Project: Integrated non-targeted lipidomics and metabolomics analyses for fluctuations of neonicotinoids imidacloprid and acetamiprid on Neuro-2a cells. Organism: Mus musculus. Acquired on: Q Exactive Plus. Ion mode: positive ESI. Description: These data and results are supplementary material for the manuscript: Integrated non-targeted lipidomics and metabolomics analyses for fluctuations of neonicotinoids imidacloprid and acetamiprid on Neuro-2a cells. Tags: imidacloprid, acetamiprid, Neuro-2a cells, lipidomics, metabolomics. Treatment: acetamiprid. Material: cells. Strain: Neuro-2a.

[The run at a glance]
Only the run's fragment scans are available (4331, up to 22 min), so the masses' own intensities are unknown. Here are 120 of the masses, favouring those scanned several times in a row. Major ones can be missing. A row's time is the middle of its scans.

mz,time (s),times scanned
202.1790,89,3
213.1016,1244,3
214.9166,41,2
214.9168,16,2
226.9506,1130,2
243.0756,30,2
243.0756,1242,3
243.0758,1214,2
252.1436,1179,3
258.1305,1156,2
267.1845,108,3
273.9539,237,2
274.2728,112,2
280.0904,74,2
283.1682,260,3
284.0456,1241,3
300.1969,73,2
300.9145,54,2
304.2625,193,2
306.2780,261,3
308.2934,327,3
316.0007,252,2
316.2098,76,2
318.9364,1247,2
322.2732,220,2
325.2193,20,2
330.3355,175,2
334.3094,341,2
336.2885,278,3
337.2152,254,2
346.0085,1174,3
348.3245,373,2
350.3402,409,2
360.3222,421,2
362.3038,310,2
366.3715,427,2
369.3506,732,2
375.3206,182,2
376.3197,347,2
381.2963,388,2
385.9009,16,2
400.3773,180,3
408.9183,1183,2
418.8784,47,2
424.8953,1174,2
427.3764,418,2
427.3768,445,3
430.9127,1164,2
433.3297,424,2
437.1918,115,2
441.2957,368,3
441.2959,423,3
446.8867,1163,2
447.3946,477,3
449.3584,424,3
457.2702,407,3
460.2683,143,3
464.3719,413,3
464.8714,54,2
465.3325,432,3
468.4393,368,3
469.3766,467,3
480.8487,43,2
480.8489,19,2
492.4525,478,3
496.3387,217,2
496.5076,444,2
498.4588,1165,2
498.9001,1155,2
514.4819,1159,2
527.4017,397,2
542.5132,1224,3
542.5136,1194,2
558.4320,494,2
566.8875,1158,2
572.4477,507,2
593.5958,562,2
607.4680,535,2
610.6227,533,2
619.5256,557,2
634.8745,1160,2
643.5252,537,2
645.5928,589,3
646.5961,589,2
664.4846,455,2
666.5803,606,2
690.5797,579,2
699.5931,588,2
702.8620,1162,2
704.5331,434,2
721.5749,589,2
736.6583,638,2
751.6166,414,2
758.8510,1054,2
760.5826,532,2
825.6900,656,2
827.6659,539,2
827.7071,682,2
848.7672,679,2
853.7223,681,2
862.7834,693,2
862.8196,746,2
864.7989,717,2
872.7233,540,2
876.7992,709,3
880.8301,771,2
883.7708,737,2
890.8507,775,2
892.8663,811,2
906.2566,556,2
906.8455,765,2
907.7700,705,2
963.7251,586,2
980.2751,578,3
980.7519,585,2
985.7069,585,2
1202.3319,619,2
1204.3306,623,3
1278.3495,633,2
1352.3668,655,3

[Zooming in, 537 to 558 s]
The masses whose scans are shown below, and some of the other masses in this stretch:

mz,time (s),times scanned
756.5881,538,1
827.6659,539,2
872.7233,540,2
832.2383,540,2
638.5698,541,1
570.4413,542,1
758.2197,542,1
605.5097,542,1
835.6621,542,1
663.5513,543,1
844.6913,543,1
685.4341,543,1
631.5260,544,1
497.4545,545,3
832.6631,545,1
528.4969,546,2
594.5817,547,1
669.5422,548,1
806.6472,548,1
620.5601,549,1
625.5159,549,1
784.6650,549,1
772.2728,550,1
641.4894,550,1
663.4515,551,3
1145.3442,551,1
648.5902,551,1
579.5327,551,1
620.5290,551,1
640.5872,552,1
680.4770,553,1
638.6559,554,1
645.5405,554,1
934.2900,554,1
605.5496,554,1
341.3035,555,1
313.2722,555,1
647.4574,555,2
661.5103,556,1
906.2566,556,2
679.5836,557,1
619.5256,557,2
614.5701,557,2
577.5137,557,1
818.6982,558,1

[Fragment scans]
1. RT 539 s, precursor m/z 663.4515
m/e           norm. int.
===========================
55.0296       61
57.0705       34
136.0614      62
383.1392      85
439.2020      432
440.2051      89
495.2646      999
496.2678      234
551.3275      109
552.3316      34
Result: Likely Tris(2,4-di-tert-butylphenyl)phosphate, CC(C)(C)c1ccc(OP(=O)(Oc2ccc(C(C)(C)C)cc2C(C)(C)C)Oc2ccc(C(C)(C)C)cc2C(C)(C)C)c(C(C)(C)C)c1 (C42H63O4P, [M+H]+). Class: Organic phosphoric acids and derivatives.
Peak formulas, by exact mass:
- 551.3275 C34H48O4P+
- 495.2646 C30H40O4P+
- 439.2020 C26H32O4P+
- 383.1392 C22H24O4P+
Candidates for C42H63O4P [M+H]+, with the chance of each:
- Tris(2,4-di-tert-butylphenyl)phosphate, CC(C)(C)c1ccc(OP(=O)(Oc2ccc(C(C)(C)C)cc2C(C)(C)C)Oc2ccc(C(C)(C)C)cc2C(C)(C)C)c(C(C)(C)C)c1 0.81
- something else 0.19

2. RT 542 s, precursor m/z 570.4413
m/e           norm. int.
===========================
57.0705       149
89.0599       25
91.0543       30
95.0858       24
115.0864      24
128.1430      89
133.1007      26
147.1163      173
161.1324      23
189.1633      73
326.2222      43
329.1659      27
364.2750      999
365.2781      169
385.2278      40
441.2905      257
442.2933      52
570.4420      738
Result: Fragments with one fitting formula: 147.1163 C11H15+, 128.1430 C8H18N+, 57.0705 C4H9+. Formula: undetermined. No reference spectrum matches.

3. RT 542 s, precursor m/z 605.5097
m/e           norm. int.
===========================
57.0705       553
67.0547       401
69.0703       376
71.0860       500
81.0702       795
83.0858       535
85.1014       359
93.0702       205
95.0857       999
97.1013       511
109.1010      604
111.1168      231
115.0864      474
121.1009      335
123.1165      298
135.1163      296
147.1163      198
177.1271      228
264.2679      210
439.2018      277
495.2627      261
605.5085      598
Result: Tentative composition C36H70NaO5+.
Peak formulas, by exact mass:
- 605.5085 C36H70NaO5+ (precursor)
- 177.1271 C12H17O+
- 147.1163 C11H15+
- 135.1163 C10H15+
- 111.1168 C8H15+
- 109.1010 C8H13+
- 97.1013 C7H13+
- 95.0857 C7H11+
- 93.0702 C7H9+
- 85.1014 C6H13+
- 83.0858 C6H11+
- 81.0702 C6H9+
- 71.0860 C5H11+
- 69.0703 C5H9+
- 67.0547 C5H7+
- 57.0705 C4H9+

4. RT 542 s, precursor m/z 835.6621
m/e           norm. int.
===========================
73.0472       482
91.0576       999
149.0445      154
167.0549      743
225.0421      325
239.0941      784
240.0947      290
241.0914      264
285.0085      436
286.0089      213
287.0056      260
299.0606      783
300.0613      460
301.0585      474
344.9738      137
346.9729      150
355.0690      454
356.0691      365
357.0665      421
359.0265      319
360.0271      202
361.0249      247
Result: Fragments with one fitting formula: 149.0445 C5H9O5+. Formula: undetermined. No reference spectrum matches.

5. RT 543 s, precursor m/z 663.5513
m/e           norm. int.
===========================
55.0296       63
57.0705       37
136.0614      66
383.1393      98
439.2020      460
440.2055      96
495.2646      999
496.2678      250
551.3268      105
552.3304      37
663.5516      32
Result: Composition C39H76NaO6+; not identified further. Another ion of the same compound would help confirm this. Much of the strong signal is not assigned to this ion.

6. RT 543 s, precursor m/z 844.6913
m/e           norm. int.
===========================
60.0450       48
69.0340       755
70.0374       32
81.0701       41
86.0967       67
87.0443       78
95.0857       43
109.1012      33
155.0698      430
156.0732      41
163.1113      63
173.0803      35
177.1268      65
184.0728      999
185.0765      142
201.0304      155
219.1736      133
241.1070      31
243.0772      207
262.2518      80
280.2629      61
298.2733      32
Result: Fragments with one fitting formula: 87.0443 C4H7O2+, 86.0967 C5H12N+, 69.0340 C4H5O+. Formula: undetermined. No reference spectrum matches.

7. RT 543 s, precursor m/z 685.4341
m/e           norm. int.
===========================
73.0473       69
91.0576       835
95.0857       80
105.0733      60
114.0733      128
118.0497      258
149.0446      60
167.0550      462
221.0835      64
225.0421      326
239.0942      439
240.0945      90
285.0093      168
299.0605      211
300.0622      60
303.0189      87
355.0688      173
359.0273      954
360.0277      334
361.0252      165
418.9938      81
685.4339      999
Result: Likely siloxane background ion. A better scan would help confirm this.

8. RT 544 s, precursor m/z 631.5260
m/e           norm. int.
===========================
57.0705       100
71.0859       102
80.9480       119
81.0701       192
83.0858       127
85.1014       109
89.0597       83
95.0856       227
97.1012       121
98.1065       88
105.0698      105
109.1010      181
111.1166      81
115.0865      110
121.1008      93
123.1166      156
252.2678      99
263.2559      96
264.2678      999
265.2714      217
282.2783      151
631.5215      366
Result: Fragments with one fitting formula: 115.0865 C5H11N2O+, 111.1166 C8H15+, 109.1010 C8H13+, 105.0698 C8H9+, 97.1012 C7H13+, 95.0856 C7H11+, 89.0597 C4H9O2+, 85.1014 C6H13+, 83.0858 C6H11+, 81.0701 C6H9+, 71.0859 C5H11+, 57.0705 C4H9+. Formula: undetermined. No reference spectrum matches.

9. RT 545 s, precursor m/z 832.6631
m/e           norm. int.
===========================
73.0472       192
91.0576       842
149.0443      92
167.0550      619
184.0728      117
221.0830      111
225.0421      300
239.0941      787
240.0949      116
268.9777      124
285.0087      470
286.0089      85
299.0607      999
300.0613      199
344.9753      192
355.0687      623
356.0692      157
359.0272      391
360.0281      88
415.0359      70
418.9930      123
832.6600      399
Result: Likely siloxane background ion.

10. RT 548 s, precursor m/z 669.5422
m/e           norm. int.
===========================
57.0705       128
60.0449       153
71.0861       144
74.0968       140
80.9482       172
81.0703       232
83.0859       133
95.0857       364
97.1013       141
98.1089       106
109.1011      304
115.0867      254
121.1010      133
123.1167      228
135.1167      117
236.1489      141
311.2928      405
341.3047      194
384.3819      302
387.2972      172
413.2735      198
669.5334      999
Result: Fragments with one fitting formula: 135.1167 C10H15+, 115.0867 C5H11N2O+, 109.1011 C8H13+, 97.1013 C7H13+, 95.0857 C7H11+, 83.0859 C6H11+, 81.0703 C6H9+, 74.0968 C4H12N+, 71.0861 C5H11+, 60.0449 C2H6NO+, 57.0705 C4H9+. Formula: undetermined. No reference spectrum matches.

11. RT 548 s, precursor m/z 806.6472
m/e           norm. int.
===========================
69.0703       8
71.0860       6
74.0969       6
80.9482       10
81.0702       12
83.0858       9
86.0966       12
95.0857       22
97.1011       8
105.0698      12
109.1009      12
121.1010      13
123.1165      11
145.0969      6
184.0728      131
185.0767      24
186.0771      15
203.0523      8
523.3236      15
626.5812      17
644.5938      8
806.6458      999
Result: Fragments with one fitting formula: 109.1009 C8H13+, 105.0698 C8H9+, 97.1011 C7H13+, 95.0857 C7H11+, 86.0966 C5H12N+, 83.0858 C6H11+, 81.0702 C6H9+, 69.0703 C5H9+. Formula: undetermined. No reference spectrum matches.

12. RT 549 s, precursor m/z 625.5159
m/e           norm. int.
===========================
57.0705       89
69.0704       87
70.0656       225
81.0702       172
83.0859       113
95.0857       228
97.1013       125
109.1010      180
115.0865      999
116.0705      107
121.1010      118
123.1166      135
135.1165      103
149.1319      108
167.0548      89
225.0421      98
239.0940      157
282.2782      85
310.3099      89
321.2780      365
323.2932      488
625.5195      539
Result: Fragments with one fitting formula: 149.1319 C11H17+, 135.1165 C10H15+, 116.0705 C5H10NO2+, 115.0865 C5H11N2O+, 109.1010 C8H13+, 97.1013 C7H13+, 95.0857 C7H11+, 83.0859 C6H11+, 81.0702 C6H9+, 70.0656 C4H8N+, 69.0704 C5H9+, 57.0705 C4H9+. Commonly read as 70.0656 (proline immonium), though other structures fit. Formula: undetermined. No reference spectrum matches.

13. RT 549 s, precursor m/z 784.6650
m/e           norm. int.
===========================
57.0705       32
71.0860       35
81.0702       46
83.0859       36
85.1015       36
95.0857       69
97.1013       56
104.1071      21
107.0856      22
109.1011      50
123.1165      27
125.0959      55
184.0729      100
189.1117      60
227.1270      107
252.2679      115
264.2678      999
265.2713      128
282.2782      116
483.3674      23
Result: The fragments point to hexosylceramide: HexCer 18:1;O2/22:0, C46H89NO8, [M+H]+. Double-bond positions are not determined.
Peak formulas, by exact mass:
- 282.2782 C18H36NO+
- 264.2678 C18H34N+
- 252.2679 C17H34N+
- 227.1270 C12H19O4+
- 189.1117 C9H17O4+
- 125.0959 C8H13O+
- 109.1011 C8H13+
- 97.1013 C7H13+
- 95.0857 C7H11+
- 81.0702 C6H9+

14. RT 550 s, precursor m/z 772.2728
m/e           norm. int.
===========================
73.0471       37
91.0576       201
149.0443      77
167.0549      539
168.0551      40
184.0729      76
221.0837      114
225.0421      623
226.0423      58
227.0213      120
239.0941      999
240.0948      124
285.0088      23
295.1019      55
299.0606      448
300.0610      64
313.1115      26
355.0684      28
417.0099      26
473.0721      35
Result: Likely siloxane background ion.

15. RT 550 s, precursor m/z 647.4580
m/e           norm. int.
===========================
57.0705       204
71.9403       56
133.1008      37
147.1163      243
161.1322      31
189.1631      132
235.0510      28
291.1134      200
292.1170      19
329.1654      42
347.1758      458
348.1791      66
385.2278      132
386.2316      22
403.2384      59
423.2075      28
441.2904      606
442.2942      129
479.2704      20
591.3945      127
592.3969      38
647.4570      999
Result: [M+H]+ of C42H63O3P; best candidate, uncertain: Irgafos 168, CC(C)(C)c1ccc(OP(Oc2ccc(C(C)(C)C)cc2C(C)(C)C)Oc2ccc(C(C)(C)C)cc2C(C)(C)C)c(C(C)(C)C)c1. Class: Benzene and substituted derivatives.
Peak formulas, by exact mass:
- 647.4570 C42H64O3P+ (precursor)
- 591.3945 C38H56O3P+ (loss of C4H8)
- 423.2075 C26H32O3P+
- 403.2384 C24H36O3P+
- 347.1758 C20H28O3P+
- 291.1134 C16H20O3P+
- 235.0510 C12H12O3P+
- 189.1631 C14H21+
- 161.1322 C12H17+
- 147.1163 C11H15+
- 133.1008 C10H13+
- 57.0705 C4H9+
Candidates for C42H63O3P [M+H]+, with the chance of each:
- Irgafos 168, CC(C)(C)c1ccc(OP(Oc2ccc(C(C)(C)C)cc2C(C)(C)C)Oc2ccc(C(C)(C)C)cc2C(C)(C)C)c(C(C)(C)C)c1 0.60
- tris(3,5-ditert-butylphenyl) phosphite, CC(C)(C)c1cc(OP(Oc2cc(C(C)(C)C)cc(C(C)(C)C)c2)Oc2cc(C(C)(C)C)cc(C(C)(C)C)c2)cc(C(C)(C)C)c1 0.07
- something else 0.33

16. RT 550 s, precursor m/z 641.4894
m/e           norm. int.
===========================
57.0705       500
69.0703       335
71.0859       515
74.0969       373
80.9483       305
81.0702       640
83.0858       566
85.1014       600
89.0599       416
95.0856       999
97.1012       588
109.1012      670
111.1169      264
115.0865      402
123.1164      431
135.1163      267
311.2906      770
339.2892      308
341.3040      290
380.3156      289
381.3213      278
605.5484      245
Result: Fragments with one fitting formula: 135.1163 C10H15+, 115.0865 C5H11N2O+, 111.1169 C8H15+, 109.1012 C8H13+, 97.1012 C7H13+, 95.0856 C7H11+, 89.0599 C4H9O2+, 85.1014 C6H13+, 83.0858 C6H11+, 81.0702 C6H9+, 74.0969 C4H12N+, 71.0859 C5H11+, 69.0703 C5H9+, 57.0705 C4H9+. Commonly read as 89.0599 (polyethylene glycol unit), though other structures fit. Formula: undetermined. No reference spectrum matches.

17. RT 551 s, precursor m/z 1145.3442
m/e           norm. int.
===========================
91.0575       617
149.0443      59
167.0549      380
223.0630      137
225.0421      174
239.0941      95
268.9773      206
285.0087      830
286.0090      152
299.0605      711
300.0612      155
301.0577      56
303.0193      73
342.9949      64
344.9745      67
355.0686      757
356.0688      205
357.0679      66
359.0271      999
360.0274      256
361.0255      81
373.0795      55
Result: Likely siloxane background ion.

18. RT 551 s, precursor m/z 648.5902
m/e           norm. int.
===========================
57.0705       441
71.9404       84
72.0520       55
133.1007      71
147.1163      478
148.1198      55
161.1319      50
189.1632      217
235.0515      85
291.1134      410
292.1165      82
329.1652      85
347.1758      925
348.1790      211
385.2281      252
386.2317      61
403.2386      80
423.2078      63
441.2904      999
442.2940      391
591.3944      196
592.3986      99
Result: Tentative composition C41H78NO4+. Another ion of the same compound would help confirm this.

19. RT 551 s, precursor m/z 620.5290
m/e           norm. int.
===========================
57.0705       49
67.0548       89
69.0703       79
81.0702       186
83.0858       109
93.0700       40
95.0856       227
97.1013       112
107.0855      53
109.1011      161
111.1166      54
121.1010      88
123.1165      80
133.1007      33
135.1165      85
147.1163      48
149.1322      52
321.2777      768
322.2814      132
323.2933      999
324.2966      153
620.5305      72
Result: Tentative composition C37H72NaO5+. What was isolated is the M+1 isotope of that ion.

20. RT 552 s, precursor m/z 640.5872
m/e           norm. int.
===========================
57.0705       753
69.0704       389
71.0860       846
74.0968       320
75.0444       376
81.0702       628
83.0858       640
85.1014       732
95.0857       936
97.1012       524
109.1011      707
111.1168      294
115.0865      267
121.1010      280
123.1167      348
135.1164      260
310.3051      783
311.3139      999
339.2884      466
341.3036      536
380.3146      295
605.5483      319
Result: Composition C39H78NO5+; not identified further. Class: Glycerolipids.
Peak formulas, by exact mass:
- 605.5483 C39H73O4+ (loss of H2O + NH3)
- 341.3036 C21H41O3+
- 339.2884 C21H39O3+
- 135.1164 C10H15+
- 111.1168 C8H15+
- 109.1011 C8H13+
- 97.1012 C7H13+
- 95.0857 C7H11+
- 85.1014 C6H13+
- 83.0858 C6H11+
- 81.0702 C6H9+
- 75.0444 C3H7O2+
- 71.0860 C5H11+
- 69.0704 C5H9+
- 57.0705 C4H9+

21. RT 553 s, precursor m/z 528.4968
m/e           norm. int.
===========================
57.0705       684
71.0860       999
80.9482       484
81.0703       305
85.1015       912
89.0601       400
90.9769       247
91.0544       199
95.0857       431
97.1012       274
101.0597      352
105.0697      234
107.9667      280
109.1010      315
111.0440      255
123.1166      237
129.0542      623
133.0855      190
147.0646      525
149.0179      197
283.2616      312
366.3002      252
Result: Tentative composition C32H66NO4+. Another ion of the same compound would help confirm this.
Peak formulas, by exact mass:
- 147.0646 C6H11O4+
- 129.0542 C6H9O3+
- 111.0440 C6H7O2+
- 109.1010 C8H13+
- 105.0697 C8H9+
- 101.0597 C5H9O2+
- 97.1012 C7H13+
- 95.0857 C7H11+
- 91.0544 C7H7+
- 85.1015 C6H13+
- 81.0703 C6H9+
- 71.0860 C5H11+
- 57.0705 C4H9+

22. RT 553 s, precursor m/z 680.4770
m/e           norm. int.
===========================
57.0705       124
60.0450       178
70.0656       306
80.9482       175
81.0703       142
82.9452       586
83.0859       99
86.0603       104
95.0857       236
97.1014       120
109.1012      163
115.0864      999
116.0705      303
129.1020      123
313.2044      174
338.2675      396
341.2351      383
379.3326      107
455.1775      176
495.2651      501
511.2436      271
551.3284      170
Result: Tentative composition C42H67NO4P+. Another ion of the same compound would help confirm this.

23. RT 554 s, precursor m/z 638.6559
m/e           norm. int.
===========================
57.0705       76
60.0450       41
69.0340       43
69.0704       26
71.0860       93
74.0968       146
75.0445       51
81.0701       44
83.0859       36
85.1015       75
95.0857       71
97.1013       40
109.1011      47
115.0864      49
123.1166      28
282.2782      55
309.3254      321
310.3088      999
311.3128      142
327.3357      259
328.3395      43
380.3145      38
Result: Fragments with one fitting formula: 95.0857 C7H11+, 85.1015 C6H13+, 75.0445 C3H7O2+, 74.0968 C4H12N+, 71.0860 C5H11+, 57.0705 C4H9+. Formula: undetermined. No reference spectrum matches.

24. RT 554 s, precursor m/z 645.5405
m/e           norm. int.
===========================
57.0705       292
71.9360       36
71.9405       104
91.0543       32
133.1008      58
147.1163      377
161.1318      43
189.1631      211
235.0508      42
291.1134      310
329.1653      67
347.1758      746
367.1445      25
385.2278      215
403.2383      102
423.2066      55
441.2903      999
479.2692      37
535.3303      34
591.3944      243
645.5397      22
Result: Composition C39H74NaO5+; not identified further. Another ion of the same compound would help confirm this.

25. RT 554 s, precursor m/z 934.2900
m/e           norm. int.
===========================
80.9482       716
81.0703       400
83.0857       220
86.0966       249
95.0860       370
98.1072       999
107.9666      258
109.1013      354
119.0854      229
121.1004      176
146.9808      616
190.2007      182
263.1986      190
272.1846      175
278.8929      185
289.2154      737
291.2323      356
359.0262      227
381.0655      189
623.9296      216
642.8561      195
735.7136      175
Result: Fragments with one fitting formula: 119.0854 C9H11+, 109.1013 C8H13+, 95.0860 C7H11+, 86.0966 C5H12N+, 83.0857 C6H11+, 81.0703 C6H9+. Formula: undetermined. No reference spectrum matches.

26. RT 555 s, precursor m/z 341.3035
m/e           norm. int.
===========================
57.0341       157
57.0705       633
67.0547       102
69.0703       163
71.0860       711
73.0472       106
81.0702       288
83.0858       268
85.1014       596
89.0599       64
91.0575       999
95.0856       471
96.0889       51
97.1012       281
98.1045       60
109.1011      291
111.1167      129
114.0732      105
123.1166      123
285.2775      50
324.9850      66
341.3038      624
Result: Composition C21H41O3+; not identified further. Class: Glycerolipids. May be an in-source fragment.
Peak formulas, by exact mass:
- 341.3038 C21H41O3+ (precursor)
- 285.2775 C18H37O2+ (loss of C3H4O)
- 111.1167 C8H15+
- 109.1011 C8H13+
- 97.1012 C7H13+
- 95.0856 C7H11+
- 85.1014 C6H13+
- 83.0858 C6H11+
- 81.0702 C6H9+
- 71.0860 C5H11+
- 69.0703 C5H9+
- 67.0547 C5H7+
- 57.0705 C4H9+
- 57.0341 C3H5O+

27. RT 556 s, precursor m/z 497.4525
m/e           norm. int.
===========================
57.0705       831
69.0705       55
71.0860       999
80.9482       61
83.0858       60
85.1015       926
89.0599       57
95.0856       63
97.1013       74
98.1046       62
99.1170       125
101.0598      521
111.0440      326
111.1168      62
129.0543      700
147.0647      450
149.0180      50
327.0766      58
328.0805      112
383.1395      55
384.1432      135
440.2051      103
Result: Fragments with one fitting formula: 129.0543 C6H9O3+, 111.1168 C8H15+, 111.0440 C6H7O2+, 101.0598 C5H9O2+, 99.1170 C7H15+, 97.1013 C7H13+, 95.0856 C7H11+, 89.0599 C4H9O2+, 85.1015 C6H13+, 83.0858 C6H11+, 71.0860 C5H11+, 69.0705 C5H9+, 57.0705 C4H9+. Ranked ion formulas (unconfirmed): C31H61O4+, score 0.45. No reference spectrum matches.

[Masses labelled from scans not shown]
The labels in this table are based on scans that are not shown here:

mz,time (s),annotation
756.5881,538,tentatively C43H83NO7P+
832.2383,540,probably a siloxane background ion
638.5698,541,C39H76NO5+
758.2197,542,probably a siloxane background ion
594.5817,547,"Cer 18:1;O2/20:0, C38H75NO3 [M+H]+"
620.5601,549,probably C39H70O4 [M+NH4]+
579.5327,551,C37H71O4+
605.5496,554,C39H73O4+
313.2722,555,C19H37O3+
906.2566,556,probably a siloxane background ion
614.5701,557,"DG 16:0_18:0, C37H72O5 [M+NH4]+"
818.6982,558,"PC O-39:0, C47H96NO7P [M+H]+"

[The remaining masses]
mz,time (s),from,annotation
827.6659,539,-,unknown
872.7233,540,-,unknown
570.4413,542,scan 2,unknown
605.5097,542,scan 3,tentatively C36H70NaO5+
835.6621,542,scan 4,unknown
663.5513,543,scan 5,probably C39H76NaO6+ (the spectrum may be mixed)
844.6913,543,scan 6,unknown
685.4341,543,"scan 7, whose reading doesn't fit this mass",unknown
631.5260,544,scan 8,unknown
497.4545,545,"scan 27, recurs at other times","unknown (perhaps background, or a peak's tail)"
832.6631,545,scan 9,probably a siloxane background ion
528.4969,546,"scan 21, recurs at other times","tentatively C32H66NO4+ (perhaps background, or a peak's tail)"
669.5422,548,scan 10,unknown
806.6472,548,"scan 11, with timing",probably [M+Na]+ of the molecule that gives 784.6650 (HexCer 18:1;O2/22:0)
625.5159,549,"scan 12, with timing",probably [M+Na]+ of the molecule that gives 620.5601 (C39H70O4)
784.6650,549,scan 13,"HexCer 18:1;O2/22:0, C46H89NO8 [M+H]+"
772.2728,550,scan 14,probably a siloxane background ion
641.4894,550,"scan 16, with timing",probably [M+K]+ of the molecule that gives 620.5601 (C39H70O4)
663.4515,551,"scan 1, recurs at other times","likely Tris(2,4-di-tert-butylphenyl)phosphate, C42H63O4P [M+H]+, usually a lab contaminant (perhaps background, or a peak's tail)"
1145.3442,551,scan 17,probably a siloxane background ion
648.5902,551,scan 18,tentatively C41H78NO4+
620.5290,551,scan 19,perhaps an isotope peak of C37H72NaO5+
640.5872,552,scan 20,C39H78NO5+
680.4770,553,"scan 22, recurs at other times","tentatively C42H67NO4P+ (perhaps background, or a peak's tail)"
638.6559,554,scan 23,unknown
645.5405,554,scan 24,probably C39H74NaO5+
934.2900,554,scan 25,unknown
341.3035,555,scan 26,C21H41O3+
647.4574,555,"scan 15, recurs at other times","tentatively Irgafos 168, C42H63O3P [M+H]+, usually a lab contaminant (perhaps background, or a peak's tail)"
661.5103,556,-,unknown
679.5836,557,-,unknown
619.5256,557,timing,probably [M+Na]+ of the molecule that gives 614.5701 (DG 16:0_18:0)
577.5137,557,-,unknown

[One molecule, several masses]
- At 549 s, 3 masses probably come from one molecule, C39H70O4: 620.5601 [M+NH4]+, 625.5159 [M+Na]+ and 641.4894 [M+K]+.
- At 549 s, 2 masses probably come from one molecule, HexCer 18:1;O2/22:0 (C46H89NO8): 784.6650 [M+H]+ and 806.6472 [M+Na]+.
- At 557 s, 2 masses probably come from one molecule, DG 16:0_18:0 (C37H72O5): 614.5701 [M+NH4]+ and 619.5256 [M+Na]+.